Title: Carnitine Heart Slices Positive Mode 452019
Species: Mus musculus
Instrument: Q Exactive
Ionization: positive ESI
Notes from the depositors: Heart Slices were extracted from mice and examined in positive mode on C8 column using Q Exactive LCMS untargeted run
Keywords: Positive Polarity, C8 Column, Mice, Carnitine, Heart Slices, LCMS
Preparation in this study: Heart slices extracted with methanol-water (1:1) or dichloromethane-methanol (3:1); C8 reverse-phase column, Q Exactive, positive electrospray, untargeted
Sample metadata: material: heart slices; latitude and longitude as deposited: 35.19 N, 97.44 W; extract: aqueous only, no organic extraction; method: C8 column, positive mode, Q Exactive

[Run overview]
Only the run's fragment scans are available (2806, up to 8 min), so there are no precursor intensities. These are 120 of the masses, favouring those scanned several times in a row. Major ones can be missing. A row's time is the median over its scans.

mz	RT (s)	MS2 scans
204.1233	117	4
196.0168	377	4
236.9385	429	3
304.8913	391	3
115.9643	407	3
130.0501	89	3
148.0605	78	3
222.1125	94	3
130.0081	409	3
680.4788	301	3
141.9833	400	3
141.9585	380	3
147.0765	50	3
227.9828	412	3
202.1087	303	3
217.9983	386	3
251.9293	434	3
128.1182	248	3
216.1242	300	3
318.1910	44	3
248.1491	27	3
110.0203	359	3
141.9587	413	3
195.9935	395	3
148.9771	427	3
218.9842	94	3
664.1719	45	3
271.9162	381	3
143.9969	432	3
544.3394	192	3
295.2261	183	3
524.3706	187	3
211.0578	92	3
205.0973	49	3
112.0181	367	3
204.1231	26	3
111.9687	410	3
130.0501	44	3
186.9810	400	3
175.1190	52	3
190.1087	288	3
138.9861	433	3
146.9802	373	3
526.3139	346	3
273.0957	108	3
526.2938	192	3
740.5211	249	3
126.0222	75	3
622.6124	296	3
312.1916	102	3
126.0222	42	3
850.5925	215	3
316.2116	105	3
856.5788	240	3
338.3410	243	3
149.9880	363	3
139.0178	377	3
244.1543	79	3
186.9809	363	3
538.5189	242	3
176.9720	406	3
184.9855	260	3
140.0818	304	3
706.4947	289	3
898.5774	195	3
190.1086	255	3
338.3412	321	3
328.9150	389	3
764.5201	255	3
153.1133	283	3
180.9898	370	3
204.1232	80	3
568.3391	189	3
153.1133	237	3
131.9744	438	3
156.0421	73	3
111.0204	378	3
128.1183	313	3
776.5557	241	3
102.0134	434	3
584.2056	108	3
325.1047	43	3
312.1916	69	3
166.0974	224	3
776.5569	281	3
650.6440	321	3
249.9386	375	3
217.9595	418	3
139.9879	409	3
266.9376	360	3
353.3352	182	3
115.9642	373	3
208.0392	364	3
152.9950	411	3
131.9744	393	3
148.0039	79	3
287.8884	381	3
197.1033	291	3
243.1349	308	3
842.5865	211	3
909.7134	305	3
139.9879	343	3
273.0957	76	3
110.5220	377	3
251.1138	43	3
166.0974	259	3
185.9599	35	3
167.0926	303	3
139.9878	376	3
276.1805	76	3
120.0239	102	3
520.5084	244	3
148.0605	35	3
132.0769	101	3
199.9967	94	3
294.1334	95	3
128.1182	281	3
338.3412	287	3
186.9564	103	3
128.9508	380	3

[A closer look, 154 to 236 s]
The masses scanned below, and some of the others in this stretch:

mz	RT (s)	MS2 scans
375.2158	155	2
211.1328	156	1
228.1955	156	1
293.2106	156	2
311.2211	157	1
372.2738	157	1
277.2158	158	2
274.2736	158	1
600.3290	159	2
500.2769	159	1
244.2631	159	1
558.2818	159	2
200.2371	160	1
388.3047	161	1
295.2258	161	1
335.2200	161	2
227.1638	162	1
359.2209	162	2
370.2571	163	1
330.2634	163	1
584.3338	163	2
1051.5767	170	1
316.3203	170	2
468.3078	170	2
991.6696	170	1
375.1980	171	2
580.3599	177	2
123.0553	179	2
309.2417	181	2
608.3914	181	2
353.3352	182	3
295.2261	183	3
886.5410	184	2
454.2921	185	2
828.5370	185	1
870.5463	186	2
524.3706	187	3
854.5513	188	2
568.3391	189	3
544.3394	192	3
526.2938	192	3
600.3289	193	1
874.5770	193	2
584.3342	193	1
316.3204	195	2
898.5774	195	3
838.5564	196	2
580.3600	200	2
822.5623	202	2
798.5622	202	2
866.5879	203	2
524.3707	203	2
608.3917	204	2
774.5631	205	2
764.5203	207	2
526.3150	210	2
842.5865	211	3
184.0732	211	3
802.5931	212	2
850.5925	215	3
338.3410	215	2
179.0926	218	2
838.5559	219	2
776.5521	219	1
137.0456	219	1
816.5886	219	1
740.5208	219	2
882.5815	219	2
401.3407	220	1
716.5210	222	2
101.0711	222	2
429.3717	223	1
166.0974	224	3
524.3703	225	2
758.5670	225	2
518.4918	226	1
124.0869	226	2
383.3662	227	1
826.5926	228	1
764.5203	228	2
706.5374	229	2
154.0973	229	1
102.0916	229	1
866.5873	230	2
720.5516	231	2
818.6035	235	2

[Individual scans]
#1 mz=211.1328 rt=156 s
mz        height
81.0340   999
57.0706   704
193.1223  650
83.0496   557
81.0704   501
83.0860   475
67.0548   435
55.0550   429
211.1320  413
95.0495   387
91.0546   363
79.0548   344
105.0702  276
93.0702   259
The ion is C12H19O3+.
Peak formulas, by exact mass:
55.0550 = C4H7+
57.0706 = C4H9+
67.0548 = C5H7+
79.0548 = C6H7+
81.0340 = C5H5O+
81.0704 = C6H9+
83.0496 = C5H7O+
83.0860 = C6H11+
91.0546 = C7H7+
93.0702 = C7H9+
95.0495 = C6H7O+
105.0702 = C8H9+
193.1223 = C12H17O2+ (H2O lost)
211.1320 = C12H19O3+ (precursor)
Structure candidates for C12H18O3 [M+H]+, most likely first:
2-furan-octanoic acid, O=C(O)CCCCCCCc1ccco1, p=47%
other, p=53%

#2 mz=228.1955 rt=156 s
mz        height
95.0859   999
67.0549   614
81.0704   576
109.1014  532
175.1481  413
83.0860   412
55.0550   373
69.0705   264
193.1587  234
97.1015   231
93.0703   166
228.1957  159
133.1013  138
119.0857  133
The ion is C13H26NO2+.
Peak formulas, by exact mass:
55.0550 = C4H7+
67.0549 = C5H7+
69.0705 = C5H9+
81.0704 = C6H9+
83.0860 = C6H11+
93.0703 = C7H9+
95.0859 = C7H11+
97.1015 = C7H13+
109.1014 = C8H13+
119.0857 = C9H11+
133.1013 = C10H13+
175.1481 = C13H19+ (2 H2O + NH3 lost)
193.1587 = C13H21O+ (H2O + NH3 lost)
228.1957 = C13H26NO2+ (precursor)

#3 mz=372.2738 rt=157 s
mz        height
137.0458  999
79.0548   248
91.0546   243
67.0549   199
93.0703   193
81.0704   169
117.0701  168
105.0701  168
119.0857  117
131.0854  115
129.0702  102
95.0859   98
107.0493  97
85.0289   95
The ion is C20H38NO5+.
Peak formulas, by exact mass:
67.0549 = C5H7+
79.0548 = C6H7+
81.0704 = C6H9+
85.0289 = C4H5O2+
91.0546 = C7H7+
93.0703 = C7H9+
95.0859 = C7H11+
105.0701 = C8H9+
107.0493 = C7H7O+
117.0701 = C9H9+
119.0857 = C9H11+
129.0702 = C10H9+
131.0854 = C10H11+
137.0458 = C4H9O5+
Structure candidates for C20H34O5 [M+NH4]+, most likely first:
alprostadil, CCCCCC(O)C=CC1C(O)CC(=O)C1CCCCCCC(=O)O, p=23%
Prostaglandin H1, CCCCCC(O)C=CC1C2CC(OO2)C1CCCCCCC(=O)O, p=5%
other, p=72%

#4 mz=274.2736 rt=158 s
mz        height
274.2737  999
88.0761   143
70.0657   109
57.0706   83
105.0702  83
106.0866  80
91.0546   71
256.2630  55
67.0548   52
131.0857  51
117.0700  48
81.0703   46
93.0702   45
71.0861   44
The ion is C16H36NO2+. Likely class: Fatty Acyls.
Peak formulas, by exact mass:
57.0706 = C4H9+
67.0548 = C5H7+
71.0861 = C5H11+
81.0703 = C6H9+
93.0702 = C7H9+
274.2737 = C16H36NO2+ (precursor)

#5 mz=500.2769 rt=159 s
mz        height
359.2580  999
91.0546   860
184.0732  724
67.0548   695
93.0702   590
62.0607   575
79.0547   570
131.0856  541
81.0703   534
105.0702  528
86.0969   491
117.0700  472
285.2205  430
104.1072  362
The ion is C25H43NO7P+. Likely class: Glycerophospholipids.
Peak formulas, by exact mass:
62.0607 = C2H8NO+
67.0548 = C5H7+
79.0547 = C6H7+
81.0703 = C6H9+
86.0969 = C5H12N+
91.0546 = C7H7+
93.0702 = C7H9+
104.1072 = C5H14NO+
105.0702 = C8H9+
117.0700 = C9H9+
131.0856 = C10H11+
359.2580 = C23H35O3+

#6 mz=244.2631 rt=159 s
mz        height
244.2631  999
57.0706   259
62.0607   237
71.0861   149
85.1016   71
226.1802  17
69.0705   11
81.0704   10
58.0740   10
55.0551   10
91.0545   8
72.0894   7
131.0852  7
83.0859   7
The ion is C15H34NO+.
Peak formulas, by exact mass:
57.0706 = C4H9+
62.0607 = C2H8NO+
69.0705 = C5H9+
71.0861 = C5H11+
85.1016 = C6H13+
244.2631 = C15H34NO+ (precursor)

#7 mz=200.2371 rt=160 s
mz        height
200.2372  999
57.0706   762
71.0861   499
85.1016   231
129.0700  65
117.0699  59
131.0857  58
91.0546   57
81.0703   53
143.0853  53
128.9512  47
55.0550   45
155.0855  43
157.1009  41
The ion is C13H30N+.
Peak formulas, by exact mass:
55.0550 = C4H7+
57.0706 = C4H9+
71.0861 = C5H11+
85.1016 = C6H13+
200.2372 = C13H30N+ (precursor)

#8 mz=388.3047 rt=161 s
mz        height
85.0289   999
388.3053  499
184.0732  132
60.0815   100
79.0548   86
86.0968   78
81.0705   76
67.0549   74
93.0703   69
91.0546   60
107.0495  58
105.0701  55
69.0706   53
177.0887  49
CAR 14:0;O, C21H41NO5, [M+H]+; acylcarnitine by its class-specific fragments. The places of the oxygens and of any double bond are not determined.
Peak formulas, by exact mass:
60.0815 = C3H10N+
67.0549 = C5H7+
69.0706 = C5H9+
79.0548 = C6H7+
81.0705 = C6H9+
85.0289 = C4H5O2+
86.0968 = C5H12N+
91.0546 = C7H7+
93.0703 = C7H9+
105.0701 = C8H9+
107.0495 = C7H7O+
388.3053 = C21H42NO5+ (precursor)

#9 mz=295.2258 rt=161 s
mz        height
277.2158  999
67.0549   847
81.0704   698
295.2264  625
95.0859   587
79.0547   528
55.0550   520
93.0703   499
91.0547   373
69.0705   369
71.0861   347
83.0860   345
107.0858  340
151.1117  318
The ion is C18H31O3+.
Peak formulas, by exact mass:
55.0550 = C4H7+
67.0549 = C5H7+
69.0705 = C5H9+
71.0861 = C5H11+
79.0547 = C6H7+
81.0704 = C6H9+
83.0860 = C6H11+
91.0547 = C7H7+
93.0703 = C7H9+
95.0859 = C7H11+
107.0858 = C8H11+
151.1117 = C10H15O+
277.2158 = C18H29O2+ (H2O lost)
295.2264 = C18H31O3+ (precursor)

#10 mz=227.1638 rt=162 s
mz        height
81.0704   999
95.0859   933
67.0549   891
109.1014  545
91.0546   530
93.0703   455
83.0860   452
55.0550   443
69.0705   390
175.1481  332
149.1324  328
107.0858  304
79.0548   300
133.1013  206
Level 3: related to FA 18:3;O, with -C5H8 (-68.0626 Da). So [M+H]+ of C13H22O3. Treat the relationship as a lead only.
Peak formulas, by exact mass:
55.0550 = C4H7+
67.0549 = C5H7+
69.0705 = C5H9+
79.0548 = C6H7+
81.0704 = C6H9+
83.0860 = C6H11+
91.0546 = C7H7+
93.0703 = C7H9+
95.0859 = C7H11+
107.0858 = C8H11+
109.1014 = C8H13+
133.1013 = C10H13+
149.1324 = C11H17+ (C2H6O3 lost)

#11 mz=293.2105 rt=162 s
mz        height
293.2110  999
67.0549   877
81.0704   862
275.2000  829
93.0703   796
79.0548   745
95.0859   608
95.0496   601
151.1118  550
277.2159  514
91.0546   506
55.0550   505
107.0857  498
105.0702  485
The ion is C18H29O3+. Likely class: Fatty Acyls.
Peak formulas, by exact mass:
55.0550 = C4H7+
67.0549 = C5H7+
79.0548 = C6H7+
81.0704 = C6H9+
91.0546 = C7H7+
93.0703 = C7H9+
95.0496 = C6H7O+
95.0859 = C7H11+
105.0702 = C8H9+
107.0857 = C8H11+
151.1118 = C10H15O+
293.2110 = C18H29O3+ (precursor)

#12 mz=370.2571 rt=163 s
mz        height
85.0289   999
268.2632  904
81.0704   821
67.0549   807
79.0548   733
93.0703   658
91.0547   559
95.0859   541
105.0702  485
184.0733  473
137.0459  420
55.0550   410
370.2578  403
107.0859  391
acylcarnitine; CAR 13:2;O; C20H35NO5; [M+H]+. Only the carbons, unsaturation and extra oxygens of the chain are known.
Peak formulas, by exact mass:
55.0550 = C4H7+
67.0549 = C5H7+
79.0548 = C6H7+
81.0704 = C6H9+
85.0289 = C4H5O2+
91.0547 = C7H7+
93.0703 = C7H9+
95.0859 = C7H11+
105.0702 = C8H9+
107.0859 = C8H11+
268.2632 = C17H34NO+
370.2578 = C20H36NO5+ (precursor)

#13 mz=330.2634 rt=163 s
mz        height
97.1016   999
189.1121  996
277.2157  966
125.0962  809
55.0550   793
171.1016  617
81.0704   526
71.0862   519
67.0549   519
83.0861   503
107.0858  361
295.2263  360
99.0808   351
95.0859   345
C18H36NO4+; most likely C18H32O4 as [M+NH4]+. No structure assigned.
Peak formulas, by exact mass:
55.0550 = C4H7+
67.0549 = C5H7+
71.0862 = C5H11+
81.0704 = C6H9+
83.0861 = C6H11+
95.0859 = C7H11+
97.1016 = C7H13+
99.0808 = C6H11O+
107.0858 = C8H11+
125.0962 = C8H13O+
171.1016 = C9H15O3+
189.1121 = C9H17O4+
277.2157 = C18H29O2+ (2 H2O + NH3 lost)
295.2263 = C18H31O3+ (H2O + NH3 lost)

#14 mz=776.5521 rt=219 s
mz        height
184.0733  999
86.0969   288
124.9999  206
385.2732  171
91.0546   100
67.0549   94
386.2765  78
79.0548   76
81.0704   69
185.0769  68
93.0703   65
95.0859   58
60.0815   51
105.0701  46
Small ions: 95.0859 C7H11+, 93.0703 C7H9+, 91.0546 C7H7+, 86.0969 C5H12N+, 81.0704 C6H9+, 79.0548 C6H7+, 67.0549 C5H7+, 60.0815 C3H10N+. Formula: undetermined. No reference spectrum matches.

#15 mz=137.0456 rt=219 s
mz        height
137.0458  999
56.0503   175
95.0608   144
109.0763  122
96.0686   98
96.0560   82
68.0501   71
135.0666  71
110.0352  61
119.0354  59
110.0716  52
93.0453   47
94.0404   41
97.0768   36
C5H5N4O+; most likely C5H4N4O as [M+H]+. No structure assigned.

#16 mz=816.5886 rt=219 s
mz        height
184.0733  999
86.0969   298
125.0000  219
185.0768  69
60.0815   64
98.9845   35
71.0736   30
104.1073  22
Best ion formula, uncertain: C46H84NNaO7P+. Likely class: Glycerophospholipids.
Peak formulas, by exact mass:
60.0815 = C3H10N+
86.0969 = C5H12N+

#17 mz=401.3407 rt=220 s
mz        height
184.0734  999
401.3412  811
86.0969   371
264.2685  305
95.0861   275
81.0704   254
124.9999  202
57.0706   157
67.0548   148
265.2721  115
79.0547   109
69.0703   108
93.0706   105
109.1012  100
Small ions: 109.1012 C8H13+, 95.0861 C7H11+, 93.0706 C7H9+, 86.0969 C5H12N+, 81.0704 C6H9+, 79.0547 C6H7+, 69.0703 C5H9+, 67.0548 C5H7+, 57.0706 C4H9+. Formula: undetermined. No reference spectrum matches.

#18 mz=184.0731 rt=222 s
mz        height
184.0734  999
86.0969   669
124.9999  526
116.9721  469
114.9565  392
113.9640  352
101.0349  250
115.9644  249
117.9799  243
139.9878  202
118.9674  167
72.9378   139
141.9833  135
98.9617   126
The ion is C5H15NO4P+. May be an in-source fragment.

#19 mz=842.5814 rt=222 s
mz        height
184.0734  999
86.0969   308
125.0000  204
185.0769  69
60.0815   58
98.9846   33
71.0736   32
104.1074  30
Small ions: 86.0969 C5H12N+, 60.0815 C3H10N+. Formula: undetermined. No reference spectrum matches.

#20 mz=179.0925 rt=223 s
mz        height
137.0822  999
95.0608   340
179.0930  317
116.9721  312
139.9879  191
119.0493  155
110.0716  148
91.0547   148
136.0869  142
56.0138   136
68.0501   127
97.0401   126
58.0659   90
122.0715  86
C8H11N4O+; most likely C8H10N4O as [M+H]+. No structure assigned.
Peak formulas, by exact mass:
56.0138 = C2H2NO+
58.0659 = C3H8N+
68.0501 = C4H6N+
95.0608 = C5H7N2+ (C3H4N2O lost)
97.0401 = C4H5N2O+ (C4H6N2 lost)
110.0716 = C5H8N3+ (C3H3NO lost)
122.0715 = C6H8N3+ (C2H3NO lost)
136.0869 = C7H10N3+ (HNCO lost)
137.0822 = C6H9N4+ (C2H2O lost)
179.0930 = C8H11N4O+ (precursor)

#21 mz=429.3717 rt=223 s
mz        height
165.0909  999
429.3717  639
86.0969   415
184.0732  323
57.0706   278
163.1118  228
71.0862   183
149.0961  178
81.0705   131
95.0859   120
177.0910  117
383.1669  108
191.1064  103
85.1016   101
Small ions: 95.0859 C7H11+, 86.0969 C5H12N+, 85.1016 C6H13+, 81.0705 C6H9+, 71.0862 C5H11+, 57.0706 C4H9+. Formula: undetermined. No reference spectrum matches.

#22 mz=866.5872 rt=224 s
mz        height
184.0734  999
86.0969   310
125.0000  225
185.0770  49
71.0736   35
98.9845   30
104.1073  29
Tentatively the lipid PC 40:6;O2 (C48H84NO10P, [M+H]+).
Peak formulas, by exact mass:
86.0969 = C5H12N+
125.0000 = C2H6O4P+

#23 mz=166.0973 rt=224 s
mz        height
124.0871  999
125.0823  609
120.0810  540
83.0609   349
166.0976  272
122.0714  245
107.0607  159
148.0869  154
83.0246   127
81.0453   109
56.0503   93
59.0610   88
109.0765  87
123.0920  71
C8H12N3O+; most likely C8H11N3O as [M+H]+. No structure assigned.
Peak formulas, by exact mass:
56.0503 = C3H6N+
59.0610 = C2H7N2+
81.0453 = C4H5N2+ (C4H7NO lost)
83.0246 = C3H3N2O+ (C5H9N lost)
83.0609 = C4H7N2+ (C4H5NO lost)
107.0607 = C6H7N2+ (C2H5NO lost)
109.0765 = C6H9N2+ (C2H3NO lost)
122.0714 = C6H8N3+ (C2H4O lost)
123.0920 = C7H11N2+ (HNCO lost)
124.0871 = C6H10N3+ (C2H2O lost)
148.0869 = C8H10N3+ (H2O lost)
166.0976 = C8H12N3O+ (precursor)

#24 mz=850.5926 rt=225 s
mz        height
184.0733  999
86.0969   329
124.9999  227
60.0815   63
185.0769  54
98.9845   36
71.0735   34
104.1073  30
Tentatively the lipid PC 40:6;O (C48H84NO9P, [M+H]+).
Peak formulas, by exact mass:
60.0815 = C3H10N+
86.0969 = C5H12N+
124.9999 = C2H6O4P+

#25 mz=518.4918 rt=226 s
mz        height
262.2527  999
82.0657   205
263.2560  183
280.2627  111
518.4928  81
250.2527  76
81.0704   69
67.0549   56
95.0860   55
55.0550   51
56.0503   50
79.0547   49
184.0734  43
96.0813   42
Tentatively the lipid Cer 34:2;O2 (C34H65NO3, [M+H-H2O]+).
Peak formulas, by exact mass:
55.0550 = C4H7+
56.0503 = C3H6N+
67.0549 = C5H7+
79.0547 = C6H7+
81.0704 = C6H9+
82.0657 = C5H8N+
95.0860 = C7H11+
96.0813 = C6H10N+
250.2527 = C17H32N+
262.2527 = C18H32N+
518.4928 = C34H64NO2+ (precursor)

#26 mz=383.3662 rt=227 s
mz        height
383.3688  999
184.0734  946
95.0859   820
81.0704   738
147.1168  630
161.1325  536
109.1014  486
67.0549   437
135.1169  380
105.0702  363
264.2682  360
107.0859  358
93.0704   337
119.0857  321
Small ions: 161.1325 C12H17+, 147.1168 C11H15+, 135.1169 C10H15+, 119.0857 C9H11+, 109.1014 C8H13+, 107.0859 C8H11+, 105.0702 C8H9+, 95.0859 C7H11+, 93.0704 C7H9+, 81.0704 C6H9+, 67.0549 C5H7+. Formula: undetermined. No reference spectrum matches.

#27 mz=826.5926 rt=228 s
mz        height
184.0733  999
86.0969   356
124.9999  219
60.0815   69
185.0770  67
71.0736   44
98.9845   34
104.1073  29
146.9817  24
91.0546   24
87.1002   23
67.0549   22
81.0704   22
C46H85NO9P+; most likely C46H84NO9P as [M+H]+. No structure assigned. Likely class: Glycerophospholipids.
Peak formulas, by exact mass:
60.0815 = C3H10N+
86.0969 = C5H12N+
124.9999 = C2H6O4P+

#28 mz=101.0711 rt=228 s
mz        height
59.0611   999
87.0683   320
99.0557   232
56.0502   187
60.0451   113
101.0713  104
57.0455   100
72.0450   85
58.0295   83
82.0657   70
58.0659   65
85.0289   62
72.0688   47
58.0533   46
C4H9N2O+; most likely C4H8N2O as [M+H]+. No structure assigned.
Peak formulas, by exact mass:
56.0502 = C3H6N+ (CH3NO lost)
57.0455 = C2H5N2+ (C2H4O lost)
58.0295 = C2H4NO+ (C2H5N lost)
58.0659 = C3H8N+ (HNCO lost)
59.0611 = C2H7N2+ (C2H2O lost)
60.0451 = C2H6NO+ (C2H3N lost)
72.0450 = C3H6NO+ (CH3N lost)
101.0713 = C4H9N2O+ (precursor)

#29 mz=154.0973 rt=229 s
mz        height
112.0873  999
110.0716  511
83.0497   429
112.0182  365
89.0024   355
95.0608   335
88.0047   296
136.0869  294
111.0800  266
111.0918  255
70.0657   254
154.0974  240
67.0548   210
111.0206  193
Tentatively N-Acetylhistamine, CC(=O)NCCc1c[nH]cn1 or a related isomer (C7H11N3O, [M+H]+).
Peak formulas, by exact mass:
67.0548 = C5H7+ (C2H5N3O lost)
70.0657 = C4H8N+ (C3H4N2O lost)
83.0497 = C5H7O+ (C2H5N3 lost)
95.0608 = C5H7N2+ (C2H5NO lost)
110.0716 = C5H8N3+ (C2H4O lost)
111.0918 = C6H11N2+ (HNCO lost)
112.0873 = C5H10N3+ (C2H2O lost)
136.0869 = C7H10N3+ (H2O lost)
154.0974 = C7H12N3O+ (precursor)
Structure candidates for C7H11N3O [M+H]+, most likely first:
N-Acetylhistamine, CC(=O)NCCc1c[nH]cn1, p=43%
other, p=57%

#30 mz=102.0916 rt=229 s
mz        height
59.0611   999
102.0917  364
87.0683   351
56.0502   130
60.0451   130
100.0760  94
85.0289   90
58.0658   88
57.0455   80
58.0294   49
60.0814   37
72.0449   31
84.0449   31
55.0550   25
Best ion formula, uncertain: C5H12NO+.

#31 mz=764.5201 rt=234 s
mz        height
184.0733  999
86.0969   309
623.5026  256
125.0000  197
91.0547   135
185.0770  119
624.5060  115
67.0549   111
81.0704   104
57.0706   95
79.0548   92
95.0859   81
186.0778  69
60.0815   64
Best ion formula, uncertain: C43H75NO8P+. Likely class: Glycerophospholipids.
Peak formulas, by exact mass:
57.0706 = C4H9+
60.0815 = C3H10N+
67.0549 = C5H7+
79.0548 = C6H7+
81.0704 = C6H9+
86.0969 = C5H12N+
91.0547 = C7H7+
95.0859 = C7H11+
125.0000 = C2H6O4P+

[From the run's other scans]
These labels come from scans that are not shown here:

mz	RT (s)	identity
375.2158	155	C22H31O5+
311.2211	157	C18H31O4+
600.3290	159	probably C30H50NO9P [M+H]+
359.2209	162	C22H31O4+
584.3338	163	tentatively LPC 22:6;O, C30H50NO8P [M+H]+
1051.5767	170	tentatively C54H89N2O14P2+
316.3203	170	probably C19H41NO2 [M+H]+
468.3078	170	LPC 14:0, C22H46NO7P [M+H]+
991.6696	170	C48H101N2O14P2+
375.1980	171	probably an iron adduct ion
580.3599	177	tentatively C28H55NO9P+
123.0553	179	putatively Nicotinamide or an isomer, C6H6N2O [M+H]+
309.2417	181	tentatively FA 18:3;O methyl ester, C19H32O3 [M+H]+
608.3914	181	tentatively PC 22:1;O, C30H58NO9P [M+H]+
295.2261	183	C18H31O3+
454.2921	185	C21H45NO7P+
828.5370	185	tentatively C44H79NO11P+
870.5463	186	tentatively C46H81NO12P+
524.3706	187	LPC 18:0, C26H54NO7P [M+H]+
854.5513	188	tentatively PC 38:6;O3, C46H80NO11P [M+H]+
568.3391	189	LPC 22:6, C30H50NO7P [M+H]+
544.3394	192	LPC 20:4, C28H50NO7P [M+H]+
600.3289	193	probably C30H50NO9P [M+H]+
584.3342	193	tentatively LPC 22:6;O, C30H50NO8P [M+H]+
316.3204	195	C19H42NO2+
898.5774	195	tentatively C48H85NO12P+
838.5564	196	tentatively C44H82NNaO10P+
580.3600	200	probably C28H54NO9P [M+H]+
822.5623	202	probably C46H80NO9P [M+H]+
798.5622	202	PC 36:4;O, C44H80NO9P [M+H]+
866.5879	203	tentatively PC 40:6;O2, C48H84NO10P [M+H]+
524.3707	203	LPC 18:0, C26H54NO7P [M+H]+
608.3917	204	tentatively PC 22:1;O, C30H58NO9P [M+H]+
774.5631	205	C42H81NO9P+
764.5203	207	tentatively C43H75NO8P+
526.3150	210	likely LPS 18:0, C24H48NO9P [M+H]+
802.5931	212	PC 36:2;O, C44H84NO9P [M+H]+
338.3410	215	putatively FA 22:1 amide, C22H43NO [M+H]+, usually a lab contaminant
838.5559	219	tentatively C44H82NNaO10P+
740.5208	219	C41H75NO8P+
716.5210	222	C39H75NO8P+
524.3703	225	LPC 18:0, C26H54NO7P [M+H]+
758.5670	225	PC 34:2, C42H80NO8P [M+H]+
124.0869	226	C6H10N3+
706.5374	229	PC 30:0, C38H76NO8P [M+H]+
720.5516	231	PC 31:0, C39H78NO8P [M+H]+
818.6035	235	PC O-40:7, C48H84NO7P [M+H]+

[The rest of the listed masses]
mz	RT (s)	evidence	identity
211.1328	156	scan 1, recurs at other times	C12H19O3+ (perhaps background, or a peak's tail)
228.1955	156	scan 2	C13H26NO2+
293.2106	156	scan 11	C18H29O3+
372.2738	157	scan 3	C20H38NO5+
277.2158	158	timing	probably [M+H-2H2O]+ of the molecule that gives 330.2634 (C18H32O4)
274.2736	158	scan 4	C16H36NO2+
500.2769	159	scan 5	C25H43NO7P+
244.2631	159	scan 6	C15H34NO+
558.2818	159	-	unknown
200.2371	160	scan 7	C13H30N+
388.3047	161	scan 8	CAR 14:0;O, C21H41NO5 [M+H]+
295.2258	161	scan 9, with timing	probably [M+H-H2O]+ of the molecule that gives 330.2634 (C18H32O4)
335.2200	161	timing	probably [M+Na]+ of the molecule that gives 330.2634 (C18H32O4)
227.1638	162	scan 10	probably C13H22O3 [M+H]+
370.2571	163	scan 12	CAR 13:2;O, C20H35NO5 [M+H]+
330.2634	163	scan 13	probably C18H32O4 [M+NH4]+
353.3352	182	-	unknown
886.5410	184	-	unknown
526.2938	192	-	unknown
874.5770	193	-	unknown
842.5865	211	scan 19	unknown
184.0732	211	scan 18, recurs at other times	probably C5H15NO4P+ (perhaps background, or a peak's tail)
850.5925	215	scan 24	tentatively PC 40:6;O, C48H84NO9P [M+H]+
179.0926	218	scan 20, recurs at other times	probably C8H10N4O [M+H]+ (perhaps background, or a peak's tail)
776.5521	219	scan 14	unknown
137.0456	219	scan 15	probably C5H4N4O [M+H]+
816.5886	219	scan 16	tentatively C46H84NNaO7P+
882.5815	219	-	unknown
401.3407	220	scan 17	unknown
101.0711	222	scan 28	probably C4H8N2O [M+H]+
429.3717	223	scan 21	unknown
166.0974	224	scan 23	probably C8H11N3O [M+H]+
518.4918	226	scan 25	tentatively Cer 34:2;O2, C34H65NO3 [M+H-H2O]+
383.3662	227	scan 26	unknown
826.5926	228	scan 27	probably C46H84NO9P [M+H]+
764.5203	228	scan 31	tentatively C43H75NO8P+
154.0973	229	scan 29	tentatively N-Acetylhistamine or an isomer, C7H11N3O [M+H]+
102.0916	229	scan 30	tentatively C5H12NO+
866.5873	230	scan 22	tentatively PC 40:6;O2, C48H84NO10P [M+H]+

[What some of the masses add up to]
- At 163 s, 4 masses probably come from one molecule, C18H32O4: 330.2634 [M+NH4]+, 335.2200 [M+Na]+, 295.2258 [M+H-H2O]+ and 277.2158 [M+H-2H2O]+.